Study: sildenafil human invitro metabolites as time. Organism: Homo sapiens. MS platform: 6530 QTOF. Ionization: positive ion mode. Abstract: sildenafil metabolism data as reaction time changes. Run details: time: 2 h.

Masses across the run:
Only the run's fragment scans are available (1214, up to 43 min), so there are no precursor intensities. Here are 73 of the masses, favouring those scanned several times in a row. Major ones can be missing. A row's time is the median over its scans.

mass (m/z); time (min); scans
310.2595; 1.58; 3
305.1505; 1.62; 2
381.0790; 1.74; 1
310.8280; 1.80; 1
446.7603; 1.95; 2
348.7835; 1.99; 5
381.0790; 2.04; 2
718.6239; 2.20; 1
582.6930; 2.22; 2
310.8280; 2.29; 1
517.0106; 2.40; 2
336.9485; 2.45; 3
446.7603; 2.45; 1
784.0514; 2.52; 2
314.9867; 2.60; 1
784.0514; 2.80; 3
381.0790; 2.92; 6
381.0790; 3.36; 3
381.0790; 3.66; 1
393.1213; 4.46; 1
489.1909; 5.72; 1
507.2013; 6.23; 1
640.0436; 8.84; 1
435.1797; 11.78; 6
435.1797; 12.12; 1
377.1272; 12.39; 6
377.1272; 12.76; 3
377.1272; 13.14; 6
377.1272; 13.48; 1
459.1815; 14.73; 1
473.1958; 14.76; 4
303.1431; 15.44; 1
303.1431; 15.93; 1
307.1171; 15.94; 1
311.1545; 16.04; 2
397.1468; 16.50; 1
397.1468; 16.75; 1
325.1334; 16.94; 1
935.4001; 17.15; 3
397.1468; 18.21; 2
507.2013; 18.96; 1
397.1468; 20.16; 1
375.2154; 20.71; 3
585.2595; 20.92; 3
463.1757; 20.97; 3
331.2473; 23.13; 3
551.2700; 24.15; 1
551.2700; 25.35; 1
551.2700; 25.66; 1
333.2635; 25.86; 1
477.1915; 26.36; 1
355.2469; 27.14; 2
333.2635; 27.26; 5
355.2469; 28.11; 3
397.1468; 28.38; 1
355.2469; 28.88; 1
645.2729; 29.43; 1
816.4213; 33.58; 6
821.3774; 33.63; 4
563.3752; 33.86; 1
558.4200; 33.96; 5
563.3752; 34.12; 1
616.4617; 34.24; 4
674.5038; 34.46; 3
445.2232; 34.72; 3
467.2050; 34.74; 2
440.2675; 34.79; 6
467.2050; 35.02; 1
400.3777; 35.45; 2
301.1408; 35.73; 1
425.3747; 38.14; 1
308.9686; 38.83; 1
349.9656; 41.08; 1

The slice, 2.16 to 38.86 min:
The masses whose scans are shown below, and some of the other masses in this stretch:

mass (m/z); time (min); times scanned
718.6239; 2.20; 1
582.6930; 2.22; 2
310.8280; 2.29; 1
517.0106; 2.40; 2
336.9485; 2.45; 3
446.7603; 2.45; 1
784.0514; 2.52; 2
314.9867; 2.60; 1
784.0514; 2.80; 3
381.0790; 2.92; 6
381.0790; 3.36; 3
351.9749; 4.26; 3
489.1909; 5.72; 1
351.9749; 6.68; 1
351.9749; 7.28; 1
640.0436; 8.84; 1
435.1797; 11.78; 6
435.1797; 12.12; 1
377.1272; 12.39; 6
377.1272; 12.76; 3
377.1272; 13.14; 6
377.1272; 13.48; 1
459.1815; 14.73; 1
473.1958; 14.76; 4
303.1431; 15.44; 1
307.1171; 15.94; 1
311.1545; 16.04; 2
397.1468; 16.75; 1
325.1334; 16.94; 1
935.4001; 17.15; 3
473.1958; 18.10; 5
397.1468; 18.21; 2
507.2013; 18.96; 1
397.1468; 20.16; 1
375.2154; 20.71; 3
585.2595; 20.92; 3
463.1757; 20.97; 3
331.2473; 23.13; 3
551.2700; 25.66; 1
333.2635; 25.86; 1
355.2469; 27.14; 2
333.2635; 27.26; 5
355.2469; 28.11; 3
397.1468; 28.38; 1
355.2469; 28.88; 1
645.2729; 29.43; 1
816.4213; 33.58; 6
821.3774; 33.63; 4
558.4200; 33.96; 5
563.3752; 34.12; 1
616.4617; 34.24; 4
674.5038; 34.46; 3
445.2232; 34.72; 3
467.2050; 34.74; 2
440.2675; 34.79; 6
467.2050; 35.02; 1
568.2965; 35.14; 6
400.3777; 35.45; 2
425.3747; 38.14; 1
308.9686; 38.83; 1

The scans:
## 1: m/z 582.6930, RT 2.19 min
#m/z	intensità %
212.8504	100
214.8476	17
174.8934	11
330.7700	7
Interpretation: Reads as inorganic or metal-containing ion. (p = 0.80)

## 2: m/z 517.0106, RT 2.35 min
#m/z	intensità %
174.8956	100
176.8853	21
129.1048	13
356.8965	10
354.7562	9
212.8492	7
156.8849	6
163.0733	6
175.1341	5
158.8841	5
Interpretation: Reads as inorganic or metal-containing ion. (p = 0.65)

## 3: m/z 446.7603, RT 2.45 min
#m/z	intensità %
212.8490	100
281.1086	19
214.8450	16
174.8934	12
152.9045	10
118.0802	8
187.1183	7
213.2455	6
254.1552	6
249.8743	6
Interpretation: Reads as inorganic or metal-containing ion. (p = 0.65)

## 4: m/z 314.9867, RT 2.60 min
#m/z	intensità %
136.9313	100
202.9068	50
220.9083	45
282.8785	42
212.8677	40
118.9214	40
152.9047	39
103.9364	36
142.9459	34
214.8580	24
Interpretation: Reads as inorganic or metal-containing ion. (p = 0.65)

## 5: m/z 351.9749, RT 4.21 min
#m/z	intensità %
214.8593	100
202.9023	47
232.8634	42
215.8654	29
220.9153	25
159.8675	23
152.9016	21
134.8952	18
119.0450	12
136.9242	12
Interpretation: Reads as inorganic or metal-containing ion. (p = 0.80)

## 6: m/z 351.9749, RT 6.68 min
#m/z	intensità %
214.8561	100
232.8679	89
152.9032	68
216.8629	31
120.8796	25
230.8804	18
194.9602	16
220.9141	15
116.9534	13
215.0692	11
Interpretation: Reads as inorganic or metal-containing ion. (p = 0.65)

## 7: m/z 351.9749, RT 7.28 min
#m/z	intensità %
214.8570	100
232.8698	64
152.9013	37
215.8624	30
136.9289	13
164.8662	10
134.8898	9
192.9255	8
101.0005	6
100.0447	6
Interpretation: Reads as inorganic or metal-containing ion. (p = 0.80)

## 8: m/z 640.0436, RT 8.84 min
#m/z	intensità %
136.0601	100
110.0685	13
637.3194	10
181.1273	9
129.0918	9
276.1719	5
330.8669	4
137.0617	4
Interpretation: Ion formula probably C15H25N5O17P3+. (p = 0.55).
Candidates for C15H24N5O17P3 [M+H]+, with the chance of each:
  ADP-ribose 1''-phosphate, Nc1ncnc2c1ncn2C1OC(COP(=O)(O)OP(=O)(O)OCC2OC(OP(=O)(O)O)C(O)C2O)C(O)C1O (0.14)
  ADP-ribose 2'-phosphate, Nc1ncnc2c1ncn2C1OC(COP(=O)(O)OP(=O)(O)OC2OC(CO)C(O)C2O)C(O)C1OP(=O)(O)O (0.03)
  something else (0.83)
Fragment ions:
  m/z 129.0918 C7H13O2+
  m/z 136.0601 C4H10NO4+

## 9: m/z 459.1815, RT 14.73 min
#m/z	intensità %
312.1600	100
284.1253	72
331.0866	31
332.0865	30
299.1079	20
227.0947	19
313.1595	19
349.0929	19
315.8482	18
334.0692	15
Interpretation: C21H27N6O4S+; most likely C21H26N6O4S as [M+H]+. No structure assigned. (p = 0.74).
Candidates for C21H26N6O4S [M+H]+, with the chance of each:
  CCCc1nc(C)c2c(=O)[nH]c(-c3cc(S(=O)(=O)N4C=CNCC4)ccc3OCC)nn12 (in silico) (0.11)
  something else (0.89)
Fragment ions:
  m/z 227.0947 C14H13NO2+•
  m/z 299.1079 C14H15N6S+
  m/z 331.0866 C15H15N4O3S+

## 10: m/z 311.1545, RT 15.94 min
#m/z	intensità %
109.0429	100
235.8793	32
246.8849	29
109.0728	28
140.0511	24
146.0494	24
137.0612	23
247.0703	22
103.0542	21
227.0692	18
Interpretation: Composition C19H20FN2O+; not identified further. Much of the strong signal is not assigned to this ion.

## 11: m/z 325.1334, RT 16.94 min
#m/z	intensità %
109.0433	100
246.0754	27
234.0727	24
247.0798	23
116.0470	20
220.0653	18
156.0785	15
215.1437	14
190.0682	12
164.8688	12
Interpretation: Ion formula probably C19H18FN2O2+. Much of the strong signal is not assigned to this ion.

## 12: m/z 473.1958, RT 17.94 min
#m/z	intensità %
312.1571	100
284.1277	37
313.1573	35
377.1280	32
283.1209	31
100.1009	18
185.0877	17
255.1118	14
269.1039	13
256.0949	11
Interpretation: Ion formula probably C22H29N6O4S+. (p = 0.57).
Candidates for C22H28N6O4S [M+H]+, with the chance of each:
  CCCc1nc(C)c2c(=O)[nH]c(-c3cc(S(=O)(=O)N4C=CN(C)CC4)ccc3OCC)nn12 (in silico) (0.11)
  something else (0.89)
Fragment ions:
  m/z 255.1118 C7H19N4O4S+
  m/z 269.1039 C14H13N4O2+
  m/z 283.1209 C17H17NO3+•
  m/z 284.1277 C17H18NO3+
  m/z 377.1280 C17H21N4O4S+ (C5H8N2 lost)

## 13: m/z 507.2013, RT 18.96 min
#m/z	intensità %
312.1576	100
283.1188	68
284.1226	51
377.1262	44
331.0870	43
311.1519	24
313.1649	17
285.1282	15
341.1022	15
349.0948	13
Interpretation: C22H31N6O6S+; most likely C22H30N6O6S as [M+H]+. No structure assigned. (p = 0.74). Class: Benzene and substituted derivatives.
Candidates for C22H30N6O6S [M+H]+, with the chance of each:
  CCCc1nc(C)c2c(=O)[nH]c(-c3cc(S(=O)(=O)NCCNC(=O)C(C)O)ccc3OCC)nn12 (in silico) (0.16)
  CCCc1nc(C)c2c(=O)[nH]c(-c3cc(S(=O)(=O)N(C)CC(=O)N(C)OC)ccc3OCC)nn12 (0.07)
  something else (0.77)
Fragment ions:
  m/z 331.0870 C17H17NO4S+•

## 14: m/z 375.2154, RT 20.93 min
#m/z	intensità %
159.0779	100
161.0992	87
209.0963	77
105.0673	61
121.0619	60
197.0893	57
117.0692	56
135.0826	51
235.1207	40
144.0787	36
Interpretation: Ion formula probably C22H31O5+. This scan alone may not settle the call. Much of the strong signal is not assigned to this ion.

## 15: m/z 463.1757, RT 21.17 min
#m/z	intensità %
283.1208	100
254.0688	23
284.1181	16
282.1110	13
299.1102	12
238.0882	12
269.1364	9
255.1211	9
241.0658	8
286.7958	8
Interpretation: Ion formula probably C20H27N6O5S+. This scan alone may not settle the call. (p = 0.69).
Fragment ions:
  m/z 238.0882 C10H14N4OS+•
  m/z 283.1208 C17H17NO3+•

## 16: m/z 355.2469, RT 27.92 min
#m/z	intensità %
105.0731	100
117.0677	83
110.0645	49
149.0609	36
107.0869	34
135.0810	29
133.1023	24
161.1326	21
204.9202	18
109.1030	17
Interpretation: Ion formula probably C20H35O5+. This scan alone may not settle the call. Much of the strong signal is not assigned to this ion.

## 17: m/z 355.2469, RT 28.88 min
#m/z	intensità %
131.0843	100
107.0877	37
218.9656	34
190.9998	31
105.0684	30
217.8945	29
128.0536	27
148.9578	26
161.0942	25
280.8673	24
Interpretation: Composition C20H35O5+; not identified further. This scan alone may not settle the call. Much of the strong signal is not assigned to this ion.

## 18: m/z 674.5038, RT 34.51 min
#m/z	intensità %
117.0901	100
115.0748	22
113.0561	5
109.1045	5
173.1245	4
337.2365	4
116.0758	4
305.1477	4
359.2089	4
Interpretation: Tentatively PPG (11), CC(O)COC(C)COC(C)COC(C)COC(C)COC(C)COC(C)COC(C)COC(C)COC(C)COC(C)CO (C33H68O12, [M+NH4]+). (p = 0.62). Class: Organooxygen compounds. This scan alone may not settle the call.
Candidates for C33H68O12 [M+NH4]+, with the chance of each:
  PPG (11), CC(O)COC(C)COC(C)COC(C)COC(C)COC(C)COC(C)COC(C)COC(C)COC(C)COC(C)CO (0.62)
  something else (0.38)
Fragment ions:
  m/z 115.0748 C6H11O2+
  m/z 117.0901 C6H13O2+
  m/z 337.2365 C20H33O4+

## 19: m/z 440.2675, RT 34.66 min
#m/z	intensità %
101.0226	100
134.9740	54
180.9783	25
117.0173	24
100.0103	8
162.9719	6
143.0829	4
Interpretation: Tentatively Docusate, CCCCC(CC)COC(=O)CC(C(=O)OCC(CC)CCCC)S(=O)(=O)O (C20H38O7S, [M+NH4]+). (p = 0.61).
Candidates for C20H38O7S [M+NH4]+, with the chance of each:
  Docusate, CCCCC(CC)COC(=O)CC(C(=O)OCC(CC)CCCC)S(=O)(=O)O (0.61)
  something else (0.39)
Fragment ions:
  m/z 101.0226 C4H5O3+
  m/z 117.0173 C4H5O4+
  m/z 134.9740 C3H3O4S+

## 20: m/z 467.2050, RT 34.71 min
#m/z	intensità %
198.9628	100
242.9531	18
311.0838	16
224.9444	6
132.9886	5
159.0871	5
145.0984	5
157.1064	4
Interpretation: Elutes with scan 19, and together they fit one molecule, C20H38O7S, as [M+NH4]+ there and [M+2Na-H]+ here. Going by this scan only: Ion formula probably C25H32NaO7+. This ion alone may not settle the call. Much of the strong signal is not assigned to this ion.

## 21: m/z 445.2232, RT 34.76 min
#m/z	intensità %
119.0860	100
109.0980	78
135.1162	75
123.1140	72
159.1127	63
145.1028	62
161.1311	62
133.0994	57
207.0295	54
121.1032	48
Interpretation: Appears at about the same time as scan 19, and together they fit one molecule, C20H38O7S, as [M+NH4]+ there and [M+Na]+ here. From this scan alone: Ion formula probably C25H33O7+. This scan alone may not settle the call. Much of the strong signal is not assigned to this ion.

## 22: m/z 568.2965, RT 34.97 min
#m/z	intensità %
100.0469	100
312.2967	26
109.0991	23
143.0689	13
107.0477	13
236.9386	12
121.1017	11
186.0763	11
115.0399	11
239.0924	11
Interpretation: Ion formula probably C25H46NO13+. This spectrum alone may not be enough to confirm it.

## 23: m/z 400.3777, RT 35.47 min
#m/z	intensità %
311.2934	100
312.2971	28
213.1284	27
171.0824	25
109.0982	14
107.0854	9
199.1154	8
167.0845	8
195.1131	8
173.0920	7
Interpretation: Ion formula probably C24H50NO3+.

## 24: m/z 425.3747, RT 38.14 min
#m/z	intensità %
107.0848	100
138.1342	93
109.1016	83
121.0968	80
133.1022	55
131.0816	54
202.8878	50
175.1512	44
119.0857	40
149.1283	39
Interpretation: Ion formula probably C30H49O+. This scan alone may not settle the call. Much of the strong signal is not assigned to this ion.

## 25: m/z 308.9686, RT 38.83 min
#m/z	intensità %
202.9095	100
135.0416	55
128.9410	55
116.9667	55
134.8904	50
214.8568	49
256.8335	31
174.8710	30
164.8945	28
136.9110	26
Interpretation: Reads as inorganic or metal-containing ion. (p = 0.65)

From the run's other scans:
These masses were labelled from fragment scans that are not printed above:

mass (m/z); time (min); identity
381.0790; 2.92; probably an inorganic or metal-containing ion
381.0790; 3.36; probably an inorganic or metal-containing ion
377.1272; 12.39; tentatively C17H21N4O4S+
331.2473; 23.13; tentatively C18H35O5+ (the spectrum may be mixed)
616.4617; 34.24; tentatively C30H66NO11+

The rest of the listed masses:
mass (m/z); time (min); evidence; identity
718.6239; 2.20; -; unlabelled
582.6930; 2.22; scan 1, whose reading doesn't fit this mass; unlabelled
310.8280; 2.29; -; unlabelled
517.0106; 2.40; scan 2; probably an inorganic or metal-containing ion
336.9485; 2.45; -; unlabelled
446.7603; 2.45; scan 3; probably an inorganic or metal-containing ion
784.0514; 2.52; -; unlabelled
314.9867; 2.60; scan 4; probably an inorganic or metal-containing ion
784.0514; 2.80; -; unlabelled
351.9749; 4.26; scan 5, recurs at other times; probably an inorganic or metal-containing ion (perhaps background, or a peak's tail)
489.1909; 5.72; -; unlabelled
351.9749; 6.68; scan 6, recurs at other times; probably an inorganic or metal-containing ion (perhaps background, or a peak's tail)
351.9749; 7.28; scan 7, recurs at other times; probably an inorganic or metal-containing ion (perhaps background, or a peak's tail)
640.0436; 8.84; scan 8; tentatively C15H25N5O17P3+
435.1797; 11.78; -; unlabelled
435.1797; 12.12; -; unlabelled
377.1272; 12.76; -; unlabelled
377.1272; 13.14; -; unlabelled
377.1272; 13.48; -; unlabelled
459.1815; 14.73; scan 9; probably C21H26N6O4S [M+H]+
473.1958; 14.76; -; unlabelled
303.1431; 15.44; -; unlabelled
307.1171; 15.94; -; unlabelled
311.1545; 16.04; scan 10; probably C19H20FN2O+ (the spectrum may be mixed)
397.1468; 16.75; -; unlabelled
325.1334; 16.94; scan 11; tentatively C19H18FN2O2+ (the spectrum may be mixed)
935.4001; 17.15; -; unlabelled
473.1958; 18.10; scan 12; tentatively C22H29N6O4S+
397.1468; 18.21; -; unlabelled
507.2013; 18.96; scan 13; probably C22H30N6O6S [M+H]+
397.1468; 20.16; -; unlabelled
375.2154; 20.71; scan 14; tentatively C22H31O5+ (the spectrum may be mixed)
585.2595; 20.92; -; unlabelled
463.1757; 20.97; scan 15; tentatively C20H27N6O5S+
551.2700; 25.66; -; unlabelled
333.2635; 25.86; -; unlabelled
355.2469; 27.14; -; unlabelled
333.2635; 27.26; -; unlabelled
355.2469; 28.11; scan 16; tentatively C20H35O5+ (the spectrum may be mixed)
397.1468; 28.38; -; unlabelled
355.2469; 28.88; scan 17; probably C20H35O5+ (the spectrum may be mixed)
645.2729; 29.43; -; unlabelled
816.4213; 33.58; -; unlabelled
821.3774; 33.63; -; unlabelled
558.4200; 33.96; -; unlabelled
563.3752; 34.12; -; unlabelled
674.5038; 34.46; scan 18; tentatively PPG (11), C33H68O12 [M+NH4]+, usually a lab contaminant
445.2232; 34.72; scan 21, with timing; tentatively C25H33O7+ (the spectrum may be mixed), though it may just be [M+Na]+ of the molecule that gives 440.2675 (tentatively Docusate), usually a lab contaminant
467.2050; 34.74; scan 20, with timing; tentatively C25H32NaO7+ (the spectrum may be mixed), though it may just be [M+2Na-H]+ of the molecule that gives 440.2675 (tentatively Docusate), usually a lab contaminant
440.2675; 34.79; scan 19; tentatively Docusate, C20H38O7S [M+NH4]+, usually a lab contaminant
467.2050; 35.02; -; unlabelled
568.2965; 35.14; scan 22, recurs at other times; tentatively C25H46NO13+ (perhaps background, or a peak's tail)
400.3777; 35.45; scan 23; tentatively C24H50NO3+
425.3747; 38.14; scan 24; tentatively C30H49O+ (the spectrum may be mixed)
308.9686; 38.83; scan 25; probably an inorganic or metal-containing ion